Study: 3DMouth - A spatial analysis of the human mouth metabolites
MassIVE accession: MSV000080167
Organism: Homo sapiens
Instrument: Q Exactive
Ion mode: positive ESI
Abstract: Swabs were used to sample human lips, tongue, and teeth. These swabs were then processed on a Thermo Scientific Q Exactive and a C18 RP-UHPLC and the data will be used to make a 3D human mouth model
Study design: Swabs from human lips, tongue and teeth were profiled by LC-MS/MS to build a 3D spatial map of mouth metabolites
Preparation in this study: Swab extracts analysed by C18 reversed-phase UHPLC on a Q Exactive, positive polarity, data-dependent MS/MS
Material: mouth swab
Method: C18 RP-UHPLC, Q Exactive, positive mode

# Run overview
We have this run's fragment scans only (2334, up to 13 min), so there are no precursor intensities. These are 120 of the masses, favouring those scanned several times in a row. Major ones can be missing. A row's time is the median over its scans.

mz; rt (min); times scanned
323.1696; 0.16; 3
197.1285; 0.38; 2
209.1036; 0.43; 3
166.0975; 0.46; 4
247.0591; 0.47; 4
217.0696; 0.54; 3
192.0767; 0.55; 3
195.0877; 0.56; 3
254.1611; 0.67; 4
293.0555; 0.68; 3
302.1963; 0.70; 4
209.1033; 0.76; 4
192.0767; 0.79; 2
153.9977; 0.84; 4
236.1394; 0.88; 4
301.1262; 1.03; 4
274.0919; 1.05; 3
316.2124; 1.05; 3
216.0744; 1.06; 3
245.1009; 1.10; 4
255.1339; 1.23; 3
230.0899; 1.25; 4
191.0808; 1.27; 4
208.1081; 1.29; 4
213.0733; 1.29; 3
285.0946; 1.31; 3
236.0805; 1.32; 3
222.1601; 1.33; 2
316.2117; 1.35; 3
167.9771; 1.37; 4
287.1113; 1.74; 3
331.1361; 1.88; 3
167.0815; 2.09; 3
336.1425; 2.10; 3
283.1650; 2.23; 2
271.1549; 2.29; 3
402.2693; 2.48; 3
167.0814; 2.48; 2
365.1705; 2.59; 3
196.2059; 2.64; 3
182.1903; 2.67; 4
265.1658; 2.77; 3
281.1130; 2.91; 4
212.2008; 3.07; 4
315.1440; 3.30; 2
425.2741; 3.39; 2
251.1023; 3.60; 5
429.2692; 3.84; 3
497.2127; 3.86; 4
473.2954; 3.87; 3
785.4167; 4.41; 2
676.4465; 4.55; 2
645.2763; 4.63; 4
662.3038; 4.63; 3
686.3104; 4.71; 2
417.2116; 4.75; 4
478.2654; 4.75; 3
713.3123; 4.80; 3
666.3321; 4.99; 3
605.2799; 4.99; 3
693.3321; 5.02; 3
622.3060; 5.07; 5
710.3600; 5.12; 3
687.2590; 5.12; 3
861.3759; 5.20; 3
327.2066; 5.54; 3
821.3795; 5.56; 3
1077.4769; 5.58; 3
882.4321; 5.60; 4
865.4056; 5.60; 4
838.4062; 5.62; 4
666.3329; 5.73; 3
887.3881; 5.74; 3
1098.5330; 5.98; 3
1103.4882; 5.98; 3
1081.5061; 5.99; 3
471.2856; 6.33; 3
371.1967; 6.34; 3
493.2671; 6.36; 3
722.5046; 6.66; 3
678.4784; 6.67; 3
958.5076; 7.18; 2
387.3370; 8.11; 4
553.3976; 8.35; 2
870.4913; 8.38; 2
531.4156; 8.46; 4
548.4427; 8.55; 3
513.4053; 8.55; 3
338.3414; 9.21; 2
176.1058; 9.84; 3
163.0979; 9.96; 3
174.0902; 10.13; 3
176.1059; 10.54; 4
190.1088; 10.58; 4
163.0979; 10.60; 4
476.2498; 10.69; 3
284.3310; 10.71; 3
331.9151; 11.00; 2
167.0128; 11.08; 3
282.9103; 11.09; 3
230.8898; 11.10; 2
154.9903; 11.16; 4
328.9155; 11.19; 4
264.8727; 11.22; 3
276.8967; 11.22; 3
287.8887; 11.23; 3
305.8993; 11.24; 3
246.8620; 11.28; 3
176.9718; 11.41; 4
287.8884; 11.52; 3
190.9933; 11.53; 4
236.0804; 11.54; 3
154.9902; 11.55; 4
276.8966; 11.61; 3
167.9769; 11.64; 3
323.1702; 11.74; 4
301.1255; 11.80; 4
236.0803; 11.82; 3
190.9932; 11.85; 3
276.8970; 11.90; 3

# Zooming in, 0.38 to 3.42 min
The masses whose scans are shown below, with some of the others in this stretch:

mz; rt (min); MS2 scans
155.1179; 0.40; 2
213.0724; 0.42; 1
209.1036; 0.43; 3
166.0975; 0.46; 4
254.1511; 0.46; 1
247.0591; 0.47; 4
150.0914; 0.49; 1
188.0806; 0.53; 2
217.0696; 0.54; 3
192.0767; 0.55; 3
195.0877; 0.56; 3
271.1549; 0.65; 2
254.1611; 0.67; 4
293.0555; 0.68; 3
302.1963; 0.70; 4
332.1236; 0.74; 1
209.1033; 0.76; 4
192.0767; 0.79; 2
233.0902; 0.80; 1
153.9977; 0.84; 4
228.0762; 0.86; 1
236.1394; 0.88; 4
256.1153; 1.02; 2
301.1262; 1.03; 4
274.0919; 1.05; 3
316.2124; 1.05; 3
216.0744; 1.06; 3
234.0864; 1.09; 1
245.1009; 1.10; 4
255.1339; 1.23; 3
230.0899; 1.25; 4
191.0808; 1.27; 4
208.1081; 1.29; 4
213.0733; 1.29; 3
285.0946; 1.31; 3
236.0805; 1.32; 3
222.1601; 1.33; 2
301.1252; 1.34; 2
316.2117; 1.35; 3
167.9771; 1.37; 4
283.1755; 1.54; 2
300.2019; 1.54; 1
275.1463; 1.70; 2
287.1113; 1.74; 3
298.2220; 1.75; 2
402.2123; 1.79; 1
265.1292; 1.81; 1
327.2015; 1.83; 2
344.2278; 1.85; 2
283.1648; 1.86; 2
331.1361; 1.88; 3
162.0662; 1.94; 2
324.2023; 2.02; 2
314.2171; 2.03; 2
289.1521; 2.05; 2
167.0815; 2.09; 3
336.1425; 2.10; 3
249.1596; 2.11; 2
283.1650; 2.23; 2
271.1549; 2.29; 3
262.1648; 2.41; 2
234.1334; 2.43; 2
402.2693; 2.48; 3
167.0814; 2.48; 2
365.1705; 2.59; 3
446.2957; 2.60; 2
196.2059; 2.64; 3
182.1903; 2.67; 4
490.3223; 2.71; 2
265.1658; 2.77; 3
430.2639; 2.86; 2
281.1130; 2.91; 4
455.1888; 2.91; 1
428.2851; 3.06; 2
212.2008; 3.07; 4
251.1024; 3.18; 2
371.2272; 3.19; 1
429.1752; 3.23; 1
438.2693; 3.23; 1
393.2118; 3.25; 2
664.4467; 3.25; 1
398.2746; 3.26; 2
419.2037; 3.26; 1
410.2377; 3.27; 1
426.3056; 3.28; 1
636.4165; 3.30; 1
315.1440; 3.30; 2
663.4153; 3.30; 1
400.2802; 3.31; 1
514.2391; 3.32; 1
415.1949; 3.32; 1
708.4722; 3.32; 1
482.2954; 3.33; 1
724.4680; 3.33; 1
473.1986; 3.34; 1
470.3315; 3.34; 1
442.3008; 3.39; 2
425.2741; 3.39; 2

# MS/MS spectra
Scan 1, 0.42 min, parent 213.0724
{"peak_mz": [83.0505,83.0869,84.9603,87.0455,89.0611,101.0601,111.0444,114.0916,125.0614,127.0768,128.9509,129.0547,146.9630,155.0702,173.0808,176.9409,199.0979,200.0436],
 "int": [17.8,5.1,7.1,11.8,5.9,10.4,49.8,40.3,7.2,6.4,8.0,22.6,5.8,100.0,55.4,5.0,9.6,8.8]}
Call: Best ion formula, uncertain: C8H14NaO5+. Confidence 0.66.
Peaks:
173.0808 C8H13O4+ (loss of HNaO)
129.0547 C6H9O3+ (loss of C2H5NaO2)
127.0768 C7H11O2+ (loss of CH3NaO3)
125.0614 C7H9O2+
111.0444 C6H7O2+
101.0601 C5H9O2+ (loss of C3H5NaO3)
89.0611 C4H9O2+ (loss of C4H5NaO3)
87.0455 C4H7O2+ (loss of C4H7NaO3)
83.0869 C6H11+ (loss of C2H3NaO5)
83.0505 C5H7O+ (loss of C3H7NaO4)
Chance of each structure for C8H14O5 [M+Na]+:
6-(2-hydroxyethoxy)-6-oxohexanoic acid, O=C(O)CCCCC(=O)OCCO, p=38%
2-hydroxyethyl 3-(2-hydroxyethoxy)-2-methylprop-2-enoate, CC(=COCCO)C(=O)OCCO, p=4%
not listed, p=58%

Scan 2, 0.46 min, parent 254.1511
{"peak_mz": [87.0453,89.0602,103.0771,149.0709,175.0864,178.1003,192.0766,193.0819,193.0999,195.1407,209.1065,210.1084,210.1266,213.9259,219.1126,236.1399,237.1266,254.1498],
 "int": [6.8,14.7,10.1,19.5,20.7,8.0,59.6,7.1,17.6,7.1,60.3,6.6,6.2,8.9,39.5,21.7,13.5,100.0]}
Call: Best ion formula, uncertain: C12H20N3O3+. Another ion of the same compound would help confirm this. Confidence 0.53.
Peaks:
254.1498 precursor
236.1399 C12H18N3O2+ (loss of H2O)
219.1126 C12H15N2O2+ (loss of H2O + NH3)
192.0766 C9H10N3O2+
175.0864 C10H11N2O+
149.0709 C8H9N2O+ (loss of C4H11NO2)
87.0453 C4H7O2+ (loss of C8H13N3O)

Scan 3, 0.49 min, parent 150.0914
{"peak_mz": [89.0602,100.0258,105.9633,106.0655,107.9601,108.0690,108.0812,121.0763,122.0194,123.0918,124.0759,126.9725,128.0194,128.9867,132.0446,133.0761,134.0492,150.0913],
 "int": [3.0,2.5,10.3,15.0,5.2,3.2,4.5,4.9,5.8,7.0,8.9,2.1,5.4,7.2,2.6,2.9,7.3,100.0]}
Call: Likely formula C9H11NO ([M+H]+, ion C9H12NO+).

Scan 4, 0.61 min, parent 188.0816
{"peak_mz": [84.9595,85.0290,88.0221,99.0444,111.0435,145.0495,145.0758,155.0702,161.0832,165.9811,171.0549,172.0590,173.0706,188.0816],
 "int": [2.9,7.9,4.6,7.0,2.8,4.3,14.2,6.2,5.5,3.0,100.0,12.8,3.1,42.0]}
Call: Likely formula C10H9N3O ([M+H]+, ion C10H10N3O+). Confidence 0.93.
Peaks:
188.0816 precursor
171.0549 C10H7N2O+ (loss of NH3)
145.0758 C9H9N2+ (loss of HNCO)

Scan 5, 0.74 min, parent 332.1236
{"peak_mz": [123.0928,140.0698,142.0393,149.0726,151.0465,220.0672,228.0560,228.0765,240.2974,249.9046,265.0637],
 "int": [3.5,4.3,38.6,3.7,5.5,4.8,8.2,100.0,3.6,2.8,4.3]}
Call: Ranked ion formulas (unconfirmed): C16H18N3O5+ 0.21.

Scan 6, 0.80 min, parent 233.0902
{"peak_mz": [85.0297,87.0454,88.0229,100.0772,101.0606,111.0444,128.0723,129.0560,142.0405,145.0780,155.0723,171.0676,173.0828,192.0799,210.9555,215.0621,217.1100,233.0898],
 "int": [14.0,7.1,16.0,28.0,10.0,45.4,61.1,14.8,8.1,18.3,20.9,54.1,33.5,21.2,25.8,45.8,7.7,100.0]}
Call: Fragments with one fitting formula: 100.0772 C5H10NO+, 87.0454 C4H7O2+, 85.0297 C4H5O2+.

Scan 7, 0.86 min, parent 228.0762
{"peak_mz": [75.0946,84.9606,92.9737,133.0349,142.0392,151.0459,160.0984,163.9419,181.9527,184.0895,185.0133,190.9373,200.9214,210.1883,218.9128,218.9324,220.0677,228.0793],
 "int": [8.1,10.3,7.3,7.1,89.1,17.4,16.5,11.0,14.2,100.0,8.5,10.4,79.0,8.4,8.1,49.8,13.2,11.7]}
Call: No confident match or formula.

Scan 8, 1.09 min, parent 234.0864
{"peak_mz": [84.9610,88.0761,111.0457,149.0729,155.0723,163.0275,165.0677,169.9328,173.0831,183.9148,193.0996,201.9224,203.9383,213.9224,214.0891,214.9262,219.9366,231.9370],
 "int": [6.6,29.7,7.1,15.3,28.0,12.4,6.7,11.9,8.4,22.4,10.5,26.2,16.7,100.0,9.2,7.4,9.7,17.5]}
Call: Fragments with one fitting formula: 111.0457 C6H7O2+, 88.0761 C4H10NO+.

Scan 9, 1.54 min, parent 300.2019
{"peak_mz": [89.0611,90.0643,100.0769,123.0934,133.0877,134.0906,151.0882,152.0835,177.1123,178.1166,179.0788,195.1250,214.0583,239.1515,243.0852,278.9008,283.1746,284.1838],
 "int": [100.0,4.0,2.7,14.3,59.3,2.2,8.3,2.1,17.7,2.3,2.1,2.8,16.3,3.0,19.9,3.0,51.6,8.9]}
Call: The ion is C12H30NO7+. Confidence 1.00.
Peaks:
283.1746 C12H27O7+ (loss of NH3)
89.0611 C4H9O2+

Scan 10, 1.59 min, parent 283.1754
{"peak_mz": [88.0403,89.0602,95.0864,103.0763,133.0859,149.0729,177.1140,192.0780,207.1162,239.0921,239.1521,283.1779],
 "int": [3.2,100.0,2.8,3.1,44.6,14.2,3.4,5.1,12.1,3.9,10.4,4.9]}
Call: Hexaethylene glycol, OCCOCCOCCOCCOCCOCCO; C12H26O7, [M+H]+. No standard was run. Confidence 0.92.
Peaks:
283.1779 precursor
89.0602 C4H9O2+ (loss of C8H18O5)
Chance of each structure for C12H26O7 [M+H]+:
Hexaethylene glycol, OCCOCCOCCOCCOCCOCCO, p=92%
not listed, p=8%

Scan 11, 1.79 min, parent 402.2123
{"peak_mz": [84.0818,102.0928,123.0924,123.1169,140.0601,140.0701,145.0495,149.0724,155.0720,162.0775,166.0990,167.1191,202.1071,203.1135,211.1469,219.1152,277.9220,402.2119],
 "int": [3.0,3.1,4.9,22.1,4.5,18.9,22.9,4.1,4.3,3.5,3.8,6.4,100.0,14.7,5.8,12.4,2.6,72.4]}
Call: Likely formula C19H31NO8 ([M+H]+, ion C19H32NO8+). Confidence 0.94.
Peaks:
402.2119 precursor
211.1469 C16H19+
202.1071 C9H16NO4+
145.0495 C6H9O4+
140.0701 C7H10NO2+
123.1169 C9H15+
Chance of each structure for C19H31NO8 [M+H]+:
CC1(C)CC(OC(=O)CCC(=O)O)CC(C)(C)N1CCOC(=O)CCC(=O)O (in silico), p=22%
not listed, p=78%

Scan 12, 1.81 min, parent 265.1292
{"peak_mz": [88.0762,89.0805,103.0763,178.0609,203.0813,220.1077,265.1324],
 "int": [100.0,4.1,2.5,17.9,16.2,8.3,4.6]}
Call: Likely formula C12H16N4O3 ([M+H]+, ion C12H17N4O3+). Confidence 0.87.
Peaks:
265.1324 precursor
220.1077 C11H14N3O2+ (loss of CH3NO)
203.0813 C11H11N2O2+ (loss of CH6N2O)
178.0609 C8H8N3O2+ (loss of C4H9NO)
88.0762 C4H10NO+ (loss of C8H7N3O2)
Chance of each structure for C12H16N4O3 [M+H]+:
NC(=O)Nc1cccc(NC(=O)N2CCOCC2)c1 (in silico), p=10%
NC(=O)Nc1ccc(NC(=O)N2CCOCC2)cc1 (in silico), p=3%
not listed, p=87%

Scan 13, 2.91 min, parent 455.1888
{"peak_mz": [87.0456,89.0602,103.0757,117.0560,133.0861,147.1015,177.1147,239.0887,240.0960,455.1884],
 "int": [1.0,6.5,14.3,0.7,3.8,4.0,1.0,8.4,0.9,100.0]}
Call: The ion is C20H32NaO10+. Another ion of the same compound would help confirm this. Confidence 0.92.
Peaks:
455.1884 precursor
239.0887 C10H16NaO5+
147.1015 C7H15O3+
117.0560 C5H9O3+
103.0757 C5H11O2+
89.0602 C4H9O2+
87.0456 C4H7O2+

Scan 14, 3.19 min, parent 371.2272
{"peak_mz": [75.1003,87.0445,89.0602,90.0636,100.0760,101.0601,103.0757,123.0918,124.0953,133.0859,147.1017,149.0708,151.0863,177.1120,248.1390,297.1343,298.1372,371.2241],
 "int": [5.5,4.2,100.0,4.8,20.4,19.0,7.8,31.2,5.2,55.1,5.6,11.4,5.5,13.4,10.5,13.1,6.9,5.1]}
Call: Tentatively Octaethylene glycol, OCCOCCOCCOCCOCCOCCOCCOCCO (C16H34O9, [M+H]+). Confidence 0.54.
Peaks:
371.2241 precursor
177.1120 C8H17O4+ (loss of C8H18O5)
147.1017 C7H15O3+
103.0757 C5H11O2+
101.0601 C5H9O2+
89.0602 C4H9O2+
87.0445 C4H7O2+
Chance of each structure for C16H34O9 [M+H]+:
Octaethylene glycol, OCCOCCOCCOCCOCCOCCOCCOCCO, p=54%
not listed, p=46%

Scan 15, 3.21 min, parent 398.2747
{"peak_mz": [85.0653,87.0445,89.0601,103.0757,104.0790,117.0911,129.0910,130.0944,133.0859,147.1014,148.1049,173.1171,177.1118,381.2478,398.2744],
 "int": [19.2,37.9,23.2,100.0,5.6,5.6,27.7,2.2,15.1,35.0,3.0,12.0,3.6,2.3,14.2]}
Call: Tentatively C=CCOCCOCCOCCOCCOCCOCCOCCOC (C18H36O8, [M+NH4]+). Confidence 0.69.
Peaks:
398.2744 precursor
173.1171 C9H17O3+
147.1014 C7H15O3+
129.0910 C7H13O2+
117.0911 C6H13O2+
103.0757 C5H11O2+
89.0601 C4H9O2+
87.0445 C4H7O2+
85.0653 C5H9O+
Chance of each structure for C18H36O8 [M+NH4]+:
C=CCOCCOCCOCCOCCOCCOCCOCCOC, p=69%
not listed, p=31%

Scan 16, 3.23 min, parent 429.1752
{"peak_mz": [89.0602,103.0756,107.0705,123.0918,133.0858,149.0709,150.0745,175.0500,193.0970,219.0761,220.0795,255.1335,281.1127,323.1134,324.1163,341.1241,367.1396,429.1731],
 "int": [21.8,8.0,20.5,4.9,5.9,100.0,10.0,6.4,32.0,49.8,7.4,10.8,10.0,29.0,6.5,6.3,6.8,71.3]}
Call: The ion is C18H30NaO10+. Another ion of the same compound would help confirm this.

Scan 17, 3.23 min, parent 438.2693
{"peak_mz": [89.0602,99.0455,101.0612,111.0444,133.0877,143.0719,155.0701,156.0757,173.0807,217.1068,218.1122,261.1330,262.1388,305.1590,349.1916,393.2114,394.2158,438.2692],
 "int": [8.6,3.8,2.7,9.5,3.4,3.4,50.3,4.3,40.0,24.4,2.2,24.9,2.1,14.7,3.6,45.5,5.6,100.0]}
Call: Ranked ion formulas (unconfirmed): C20H40NO9+ 0.44; C24H40NO4S+ 0.17. Losses from the precursor: C2H7N to 393.2114. Fragments with one fitting formula: 101.0612 C5H9O2+, 99.0455 C5H7O2+, 89.0602 C4H9O2+. Commonly read as 89.0602 (polyethylene glycol unit), though other structures fit.

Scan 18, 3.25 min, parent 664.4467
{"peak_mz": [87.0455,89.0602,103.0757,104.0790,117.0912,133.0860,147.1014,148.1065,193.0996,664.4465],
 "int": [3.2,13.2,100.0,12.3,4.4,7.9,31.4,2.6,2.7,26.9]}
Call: Likely formula C30H62O14 ([M+NH4]+, ion C30H66NO14+). This scan alone may not settle the call. Confidence 0.89.
Peaks:
664.4465 precursor
147.1014 C7H15O3+
117.0912 C6H13O2+
103.0757 C5H11O2+
89.0602 C4H9O2+

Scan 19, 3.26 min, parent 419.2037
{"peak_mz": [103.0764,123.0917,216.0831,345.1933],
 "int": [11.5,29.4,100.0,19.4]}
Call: Comes out with scan 15, and the two masses fit one molecule, C18H36O8, as [M+NH4]+ there and [M+K]+ here. The ion is then C18H36KO8+.

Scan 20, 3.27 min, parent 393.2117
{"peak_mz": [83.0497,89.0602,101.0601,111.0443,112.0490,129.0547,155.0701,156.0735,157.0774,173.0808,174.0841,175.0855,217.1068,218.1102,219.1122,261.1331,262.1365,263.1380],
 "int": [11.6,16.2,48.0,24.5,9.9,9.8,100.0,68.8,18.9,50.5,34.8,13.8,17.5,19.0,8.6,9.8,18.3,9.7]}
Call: Appears at about the same time as scan 14, and together they fit one molecule, C16H34O9, as [M+H]+ there and [M+Na]+ here. Without that clue: Likely formula C18H32O9 ([M+H]+, ion C18H33O9+). Confidence 0.87.
Peaks:
261.1331 C12H21O6+ (loss of C6H12O3)
217.1068 C10H17O5+ (loss of C8H16O4)
173.0808 C8H13O4+
129.0547 C6H9O3+
111.0443 C6H7O2+
101.0601 C5H9O2+
89.0602 C4H9O2+
83.0497 C5H7O+

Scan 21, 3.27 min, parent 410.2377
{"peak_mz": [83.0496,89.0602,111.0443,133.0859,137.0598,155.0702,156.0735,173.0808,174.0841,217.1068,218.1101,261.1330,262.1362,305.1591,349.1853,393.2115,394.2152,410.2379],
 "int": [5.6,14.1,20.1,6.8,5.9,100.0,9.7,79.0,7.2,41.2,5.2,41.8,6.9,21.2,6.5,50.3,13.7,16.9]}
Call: Likely formula C18H32O9 ([M+NH4]+, ion C18H36NO9+). Confidence 0.89.
Peaks:
410.2379 precursor
393.2115 C18H33O9+ (loss of NH3)
349.1853 C16H29O8+ (loss of C2H7NO)
305.1591 C14H25O7+ (loss of C4H11NO2)
261.1330 C12H21O6+ (loss of C6H15NO3)
217.1068 C10H17O5+ (loss of C8H19NO4)
173.0808 C8H13O4+
137.0598 C8H9O2+
111.0443 C6H7O2+
89.0602 C4H9O2+
83.0496 C5H7O+
Chance of each structure for C18H32O9 [M+NH4]+:
O=C1CCCCC(=O)OCCOCCOCCOCCOCCOCCO1 (in silico), p=12%
not listed, p=88%

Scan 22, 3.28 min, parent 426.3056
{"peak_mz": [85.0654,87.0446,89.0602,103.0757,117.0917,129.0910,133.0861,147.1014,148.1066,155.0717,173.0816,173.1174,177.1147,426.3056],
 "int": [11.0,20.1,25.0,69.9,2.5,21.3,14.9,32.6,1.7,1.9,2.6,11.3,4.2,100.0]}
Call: Best ion formula, uncertain: C20H44NO8+. Another ion of the same compound would help confirm this. Confidence 0.73.
Peaks:
426.3056 precursor
173.1174 C9H17O3+
147.1014 C7H15O3+
129.0910 C7H13O2+
103.0757 C5H11O2+
89.0602 C4H9O2+
87.0446 C4H7O2+
85.0654 C5H9O+

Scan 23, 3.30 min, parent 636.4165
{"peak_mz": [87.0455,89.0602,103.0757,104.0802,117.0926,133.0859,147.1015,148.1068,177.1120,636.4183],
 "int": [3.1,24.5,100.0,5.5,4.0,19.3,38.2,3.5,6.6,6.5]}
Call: Likely formula C28H58O14 ([M+NH4]+, ion C28H62NO14+). Confidence 0.87.
Peaks:
636.4183 precursor
177.1120 C8H17O4+
147.1015 C7H15O3+
103.0757 C5H11O2+
89.0602 C4H9O2+
Chance of each structure for C28H58O14 [M+NH4]+:
COCCOCCOCCOCCOCCOCCOCCOCCOCCOCCOCCOCCOCCOC, p=49%
not listed, p=51%

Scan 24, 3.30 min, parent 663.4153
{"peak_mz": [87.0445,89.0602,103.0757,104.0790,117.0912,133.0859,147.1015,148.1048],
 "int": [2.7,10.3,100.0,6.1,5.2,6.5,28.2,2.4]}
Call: Tentatively COCCOCCOCCOCCOCCOCCOCCOCCOCCOCCOCCOCCOCCOCCOC (C30H62O15, [M+H]+). Confidence 0.61. Likely class: Organooxygen compounds.
Peaks:
147.1015 C7H15O3+
117.0912 C6H13O2+
103.0757 C5H11O2+
89.0602 C4H9O2+
Chance of each structure for C30H62O15 [M+H]+:
COCCOCCOCCOCCOCCOCCOCCOCCOCCOCCOCCOCCOCCOCCOC, p=61%
not listed, p=39%

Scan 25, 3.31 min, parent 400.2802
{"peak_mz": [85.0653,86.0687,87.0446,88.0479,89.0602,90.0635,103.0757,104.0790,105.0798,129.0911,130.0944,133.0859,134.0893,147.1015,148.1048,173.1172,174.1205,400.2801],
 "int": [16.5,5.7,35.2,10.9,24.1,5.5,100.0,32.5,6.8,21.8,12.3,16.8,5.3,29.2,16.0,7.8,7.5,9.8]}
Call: Fragments with one fitting formula: 89.0602 C4H9O2+, 87.0446 C4H7O2+. Commonly read as 89.0602 (polyethylene glycol unit), though other structures fit.

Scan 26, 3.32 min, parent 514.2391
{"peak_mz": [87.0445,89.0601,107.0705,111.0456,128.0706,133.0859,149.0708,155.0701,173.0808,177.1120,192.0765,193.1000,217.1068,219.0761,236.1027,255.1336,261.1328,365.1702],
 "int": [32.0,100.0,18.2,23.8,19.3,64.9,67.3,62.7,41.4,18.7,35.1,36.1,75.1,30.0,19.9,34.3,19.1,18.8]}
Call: Likely formula C23H35N3O10 ([M+H]+, ion C23H36N3O10+). Confidence 0.90.
Peaks:
365.1702 C18H25N2O6+ (loss of C5H11NO4)
261.1328 C12H21O6+
255.1336 C12H19N2O4+
236.1027 C11H14N3O3+
219.0761 C11H11N2O3+
217.1068 C10H17O5+
193.1000 C15H13+
192.0765 C9H10N3O2+
177.1120 C8H17O4+
173.0808 C8H13O4+
149.0708 C8H9N2O+
128.0706 C6H10NO2+
111.0456 C6H7O2+
107.0705 C4H11O3+
89.0601 C4H9O2+
87.0445 C4H7O2+

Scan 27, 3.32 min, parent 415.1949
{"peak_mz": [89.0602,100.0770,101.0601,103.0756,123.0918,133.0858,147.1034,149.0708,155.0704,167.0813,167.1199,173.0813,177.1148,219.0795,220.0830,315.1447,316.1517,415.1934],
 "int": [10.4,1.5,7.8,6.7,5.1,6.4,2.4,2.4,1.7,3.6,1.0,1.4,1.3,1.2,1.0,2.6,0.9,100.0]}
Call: Comes out with scan 21, and together they fit one molecule, C18H32O9, as [M+NH4]+ there and [M+Na]+ here. The ion is then C18H32NaO9+.
Peaks:
415.1934 precursor
173.0813 C8H13O4+
103.0756 C5H11O2+
101.0601 C5H9O2+
89.0602 C4H9O2+

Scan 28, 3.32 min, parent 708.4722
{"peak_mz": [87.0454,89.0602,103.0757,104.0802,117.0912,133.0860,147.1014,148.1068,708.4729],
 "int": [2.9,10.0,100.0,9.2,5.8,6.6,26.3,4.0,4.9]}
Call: Best ion formula, uncertain: C32H70NO15+. Confidence 0.64.
Peaks:
708.4729 precursor
147.1014 C7H15O3+
117.0912 C6H13O2+
103.0757 C5H11O2+
89.0602 C4H9O2+
Chance of each structure for C32H66O15 [M+NH4]+:
COCCOCCOCCOCCOCCOCCOCCOCCOCCOCCOCCOCCOCCOCCOC(C)C (in silico), p=5%
COCCOCCOCCOCCOCC(C)(COCCOCCOCCOCCOC)COCCOCCOCCOCCOC, p=4%
CCCOCCOCCOCCOCCOCCOCCOCCOCCOCCOCCOCCOCCOCCOCCOC (in silico), p=4%
not listed, p=87%

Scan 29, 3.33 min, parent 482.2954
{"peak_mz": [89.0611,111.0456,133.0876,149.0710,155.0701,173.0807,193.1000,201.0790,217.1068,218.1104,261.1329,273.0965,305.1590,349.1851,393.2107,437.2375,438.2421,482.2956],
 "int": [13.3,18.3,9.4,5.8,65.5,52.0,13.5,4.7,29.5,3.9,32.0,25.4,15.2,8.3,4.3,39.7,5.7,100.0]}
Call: Best ion formula, uncertain: C22H44NO10+. Confidence 0.60.
Peaks:
482.2956 precursor
437.2375 C20H37O10+ (loss of C2H7N)
393.2107 C18H33O9+ (loss of C4H11NO)
349.1851 C16H29O8+ (loss of C6H15NO2)
305.1590 C14H25O7+ (loss of C8H19NO3)
261.1329 C12H21O6+
217.1068 C10H17O5+
193.1000 C15H13+
173.0807 C8H13O4+
111.0456 C6H7O2+
89.0611 C4H9O2+

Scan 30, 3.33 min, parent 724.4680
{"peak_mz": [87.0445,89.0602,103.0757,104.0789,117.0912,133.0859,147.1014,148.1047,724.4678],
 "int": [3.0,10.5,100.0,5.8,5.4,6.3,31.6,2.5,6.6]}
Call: Tentatively COCCOCCOCCOCCOCCOCCOCCOCCOCCOCCOCCOCCOCCOCCOCCOC (C32H66O16, [M+NH4]+). Confidence 0.67.
Peaks:
724.4678 precursor
147.1014 C7H15O3+
117.0912 C6H13O2+
103.0757 C5H11O2+
89.0602 C4H9O2+
Chance of each structure for C32H66O16 [M+NH4]+:
COCCOCCOCCOCCOCCOCCOCCOCCOCCOCCOCCOCCOCCOCCOCCOC, p=67%
not listed, p=33%

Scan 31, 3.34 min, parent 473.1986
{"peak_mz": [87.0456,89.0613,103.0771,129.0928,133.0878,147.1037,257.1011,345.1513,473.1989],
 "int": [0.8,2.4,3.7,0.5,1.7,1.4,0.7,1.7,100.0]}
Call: The ion is C20H34NaO11+. Another ion of the same compound would help confirm this.

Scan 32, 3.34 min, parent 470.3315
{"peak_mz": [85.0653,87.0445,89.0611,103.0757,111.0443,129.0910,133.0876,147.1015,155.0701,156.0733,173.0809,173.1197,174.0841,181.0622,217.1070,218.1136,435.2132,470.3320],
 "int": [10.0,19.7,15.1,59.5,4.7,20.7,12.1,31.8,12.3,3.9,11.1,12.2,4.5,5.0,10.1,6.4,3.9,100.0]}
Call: Fragments with one fitting formula: 89.0611 C4H9O2+, 87.0445 C4H7O2+. Commonly read as 89.0611 (polyethylene glycol unit), though other structures fit.

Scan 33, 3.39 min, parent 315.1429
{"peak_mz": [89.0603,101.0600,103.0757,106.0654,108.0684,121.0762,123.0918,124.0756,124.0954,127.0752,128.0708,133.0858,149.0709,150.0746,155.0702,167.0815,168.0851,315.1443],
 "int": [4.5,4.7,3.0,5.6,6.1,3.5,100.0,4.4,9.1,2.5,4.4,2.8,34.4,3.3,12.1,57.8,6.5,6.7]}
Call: Fragments with one fitting formula: 123.0918 C7H11N2+, 106.0654 C7H8N+.

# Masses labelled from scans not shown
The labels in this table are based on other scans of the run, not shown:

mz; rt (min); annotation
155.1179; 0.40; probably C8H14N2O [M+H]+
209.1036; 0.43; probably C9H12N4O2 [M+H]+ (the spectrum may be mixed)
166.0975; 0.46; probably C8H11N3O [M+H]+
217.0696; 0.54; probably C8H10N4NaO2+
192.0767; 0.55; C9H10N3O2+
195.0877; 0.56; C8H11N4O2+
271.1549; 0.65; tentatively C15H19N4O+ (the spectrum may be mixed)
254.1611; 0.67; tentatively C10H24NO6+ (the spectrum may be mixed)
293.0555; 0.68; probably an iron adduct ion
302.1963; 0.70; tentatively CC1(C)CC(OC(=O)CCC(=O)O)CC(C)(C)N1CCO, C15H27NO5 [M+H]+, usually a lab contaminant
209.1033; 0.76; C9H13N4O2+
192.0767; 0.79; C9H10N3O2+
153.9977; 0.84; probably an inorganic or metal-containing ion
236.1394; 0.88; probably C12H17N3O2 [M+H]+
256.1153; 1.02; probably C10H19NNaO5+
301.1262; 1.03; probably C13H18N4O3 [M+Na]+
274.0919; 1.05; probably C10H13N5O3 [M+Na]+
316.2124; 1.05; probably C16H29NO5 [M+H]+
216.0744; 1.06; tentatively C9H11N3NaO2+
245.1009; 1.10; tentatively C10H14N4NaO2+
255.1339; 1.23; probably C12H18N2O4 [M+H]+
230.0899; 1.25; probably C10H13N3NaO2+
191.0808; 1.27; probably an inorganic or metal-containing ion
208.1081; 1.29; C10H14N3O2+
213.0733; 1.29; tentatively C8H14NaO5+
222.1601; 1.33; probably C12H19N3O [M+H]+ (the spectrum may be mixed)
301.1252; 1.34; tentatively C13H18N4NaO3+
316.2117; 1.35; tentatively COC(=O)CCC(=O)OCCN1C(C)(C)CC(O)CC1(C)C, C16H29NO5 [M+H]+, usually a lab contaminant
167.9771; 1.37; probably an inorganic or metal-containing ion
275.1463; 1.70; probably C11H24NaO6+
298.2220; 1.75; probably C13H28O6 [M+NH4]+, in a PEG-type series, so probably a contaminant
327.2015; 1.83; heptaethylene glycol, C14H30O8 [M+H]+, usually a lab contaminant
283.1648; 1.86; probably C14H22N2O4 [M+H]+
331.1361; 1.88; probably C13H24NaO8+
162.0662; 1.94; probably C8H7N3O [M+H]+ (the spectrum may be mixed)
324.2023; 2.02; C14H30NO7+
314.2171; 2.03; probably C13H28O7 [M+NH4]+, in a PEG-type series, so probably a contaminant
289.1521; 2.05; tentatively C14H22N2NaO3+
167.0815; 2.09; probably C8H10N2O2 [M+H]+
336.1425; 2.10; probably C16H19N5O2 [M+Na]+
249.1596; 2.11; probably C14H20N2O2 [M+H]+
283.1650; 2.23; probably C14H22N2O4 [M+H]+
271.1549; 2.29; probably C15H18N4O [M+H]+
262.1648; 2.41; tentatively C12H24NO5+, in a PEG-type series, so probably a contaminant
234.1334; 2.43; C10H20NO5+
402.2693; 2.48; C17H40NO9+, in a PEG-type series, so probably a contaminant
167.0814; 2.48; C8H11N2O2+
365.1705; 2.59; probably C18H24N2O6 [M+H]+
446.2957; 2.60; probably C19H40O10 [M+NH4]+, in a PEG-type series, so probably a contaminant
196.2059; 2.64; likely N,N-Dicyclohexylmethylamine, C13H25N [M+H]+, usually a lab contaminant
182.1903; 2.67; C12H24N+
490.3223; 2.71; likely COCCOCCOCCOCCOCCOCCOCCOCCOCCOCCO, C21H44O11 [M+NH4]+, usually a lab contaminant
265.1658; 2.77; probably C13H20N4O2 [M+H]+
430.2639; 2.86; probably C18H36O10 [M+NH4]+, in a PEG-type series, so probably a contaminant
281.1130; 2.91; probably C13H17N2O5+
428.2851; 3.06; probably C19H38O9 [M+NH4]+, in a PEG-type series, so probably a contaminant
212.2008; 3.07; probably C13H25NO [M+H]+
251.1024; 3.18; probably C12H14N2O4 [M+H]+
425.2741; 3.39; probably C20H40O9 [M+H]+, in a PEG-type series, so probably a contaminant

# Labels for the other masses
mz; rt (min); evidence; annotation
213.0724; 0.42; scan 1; tentatively C8H14NaO5+
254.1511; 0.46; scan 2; tentatively C12H20N3O3+
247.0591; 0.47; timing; probably [M+K]+ of the molecule that gives 209.1036 (C9H12N4O2)
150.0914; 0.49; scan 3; probably C9H11NO [M+H]+
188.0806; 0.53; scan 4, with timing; probably C10H9N3O [M+H]+, though it may just be [M+Na]+ of the molecule that gives 166.0975 (C8H11N3O)
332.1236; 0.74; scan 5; unknown
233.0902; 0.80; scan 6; unknown
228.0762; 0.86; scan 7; unknown
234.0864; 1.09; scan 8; unknown
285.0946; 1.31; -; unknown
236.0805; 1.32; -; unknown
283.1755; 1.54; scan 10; Hexaethylene glycol, C12H26O7 [M+H]+, usually a lab contaminant
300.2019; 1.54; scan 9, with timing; probably [M+NH4]+ of the molecule that gives 283.1755 (Hexaethylene glycol), usually a lab contaminant
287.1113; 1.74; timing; probably [M+Na]+ of the molecule that gives 265.1292 (C12H16N4O3)
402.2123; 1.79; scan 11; probably C19H31NO8 [M+H]+
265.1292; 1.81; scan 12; probably C12H16N4O3 [M+H]+
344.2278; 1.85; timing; probably [M+NH4]+ of the molecule that gives 327.2015 (heptaethylene glycol), usually a lab contaminant
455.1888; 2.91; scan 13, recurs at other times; probably C20H32NaO10+ (perhaps background, or a peak's tail)
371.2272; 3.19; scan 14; tentatively Octaethylene glycol, C16H34O9 [M+H]+, usually a lab contaminant
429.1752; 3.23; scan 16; probably C18H30NaO10+, in a PEG-type series, so probably a contaminant
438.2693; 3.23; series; probably an ethoxylated polymer, in a series 44.026 Da apart in neutral mass
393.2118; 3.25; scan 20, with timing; probably C18H32O9 [M+H]+, though it may just be [M+Na]+ of the molecule that gives 371.2272 (tentatively Octaethylene glycol), usually a lab contaminant
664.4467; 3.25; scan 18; probably C30H62O14 [M+NH4]+
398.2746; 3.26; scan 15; tentatively C=CCOCCOCCOCCOCCOCCOCCOCCOC, C18H36O8 [M+NH4]+, usually a lab contaminant
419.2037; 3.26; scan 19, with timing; probably [M+K]+ of the molecule that gives 398.2746 (tentatively C=CCOCCOCCOCCOCCOCCOCCOCCOC), usually a lab contaminant
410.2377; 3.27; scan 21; probably C18H32O9 [M+NH4]+, in a PEG-type series, so probably a contaminant
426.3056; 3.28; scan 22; tentatively C20H44NO8+, in a PEG-type series, so probably a contaminant
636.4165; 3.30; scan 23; probably C28H58O14 [M+NH4]+
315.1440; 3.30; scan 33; unknown
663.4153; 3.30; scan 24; tentatively COCCOCCOCCOCCOCCOCCOCCOCCOCCOCCOCCOCCOCCOCCOC, C30H62O15 [M+H]+, usually a lab contaminant
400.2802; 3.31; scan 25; unknown
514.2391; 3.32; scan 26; probably C23H35N3O10 [M+H]+
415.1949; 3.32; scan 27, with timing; probably [M+Na]+ of the molecule that gives 410.2377 (C18H32O9), in a PEG-type series, so probably a contaminant
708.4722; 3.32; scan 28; tentatively C32H70NO15+
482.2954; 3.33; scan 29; tentatively C22H44NO10+, in a PEG-type series, so probably a contaminant
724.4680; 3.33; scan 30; tentatively COCCOCCOCCOCCOCCOCCOCCOCCOCCOCCOCCOCCOCCOCCOCCOC, C32H66O16 [M+NH4]+, usually a lab contaminant
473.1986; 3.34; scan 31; probably C20H34NaO11+, in a PEG-type series, so probably a contaminant
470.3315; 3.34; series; probably an ethoxylated polymer, in a series 44.026 Da apart in neutral mass
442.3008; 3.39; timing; probably [M+NH4]+ of the molecule that gives 425.2741 (C20H40O9), in a PEG-type series, so probably a contaminant

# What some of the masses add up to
- At 0.43 min, 2 masses probably come from one molecule, C9H12N4O2: 209.1036 [M+H]+ and 247.0591 [M+K]+.
- At 1.54 min, 2 masses probably come from one molecule, Hexaethylene glycol (C12H26O7), usually a lab contaminant: 283.1755 [M+H]+ and 300.2019 [M+NH4]+.
- At 1.81 min, 2 masses probably come from one molecule, C12H16N4O3: 265.1292 [M+H]+ and 287.1113 [M+Na]+.
- At 1.83 min, 2 masses probably come from one molecule, heptaethylene glycol (C14H30O8), usually a lab contaminant: 327.2015 [M+H]+ and 344.2278 [M+NH4]+.
- At 3.26 min, 2 masses probably come from one molecule, tentatively C=CCOCCOCCOCCOCCOCCOCCOCCOC (C18H36O8), usually a lab contaminant: 398.2746 [M+NH4]+ and 419.2037 [M+K]+.
- At 3.27 min, 2 masses probably come from one molecule, C18H32O9, in a PEG-type series, so probably a contaminant: 410.2377 [M+NH4]+ and 415.1949 [M+Na]+.
- At 3.39 min, 2 masses probably come from one molecule, C20H40O9, in a PEG-type series, so probably a contaminant: 425.2741 [M+H]+ and 442.3008 [M+NH4]+.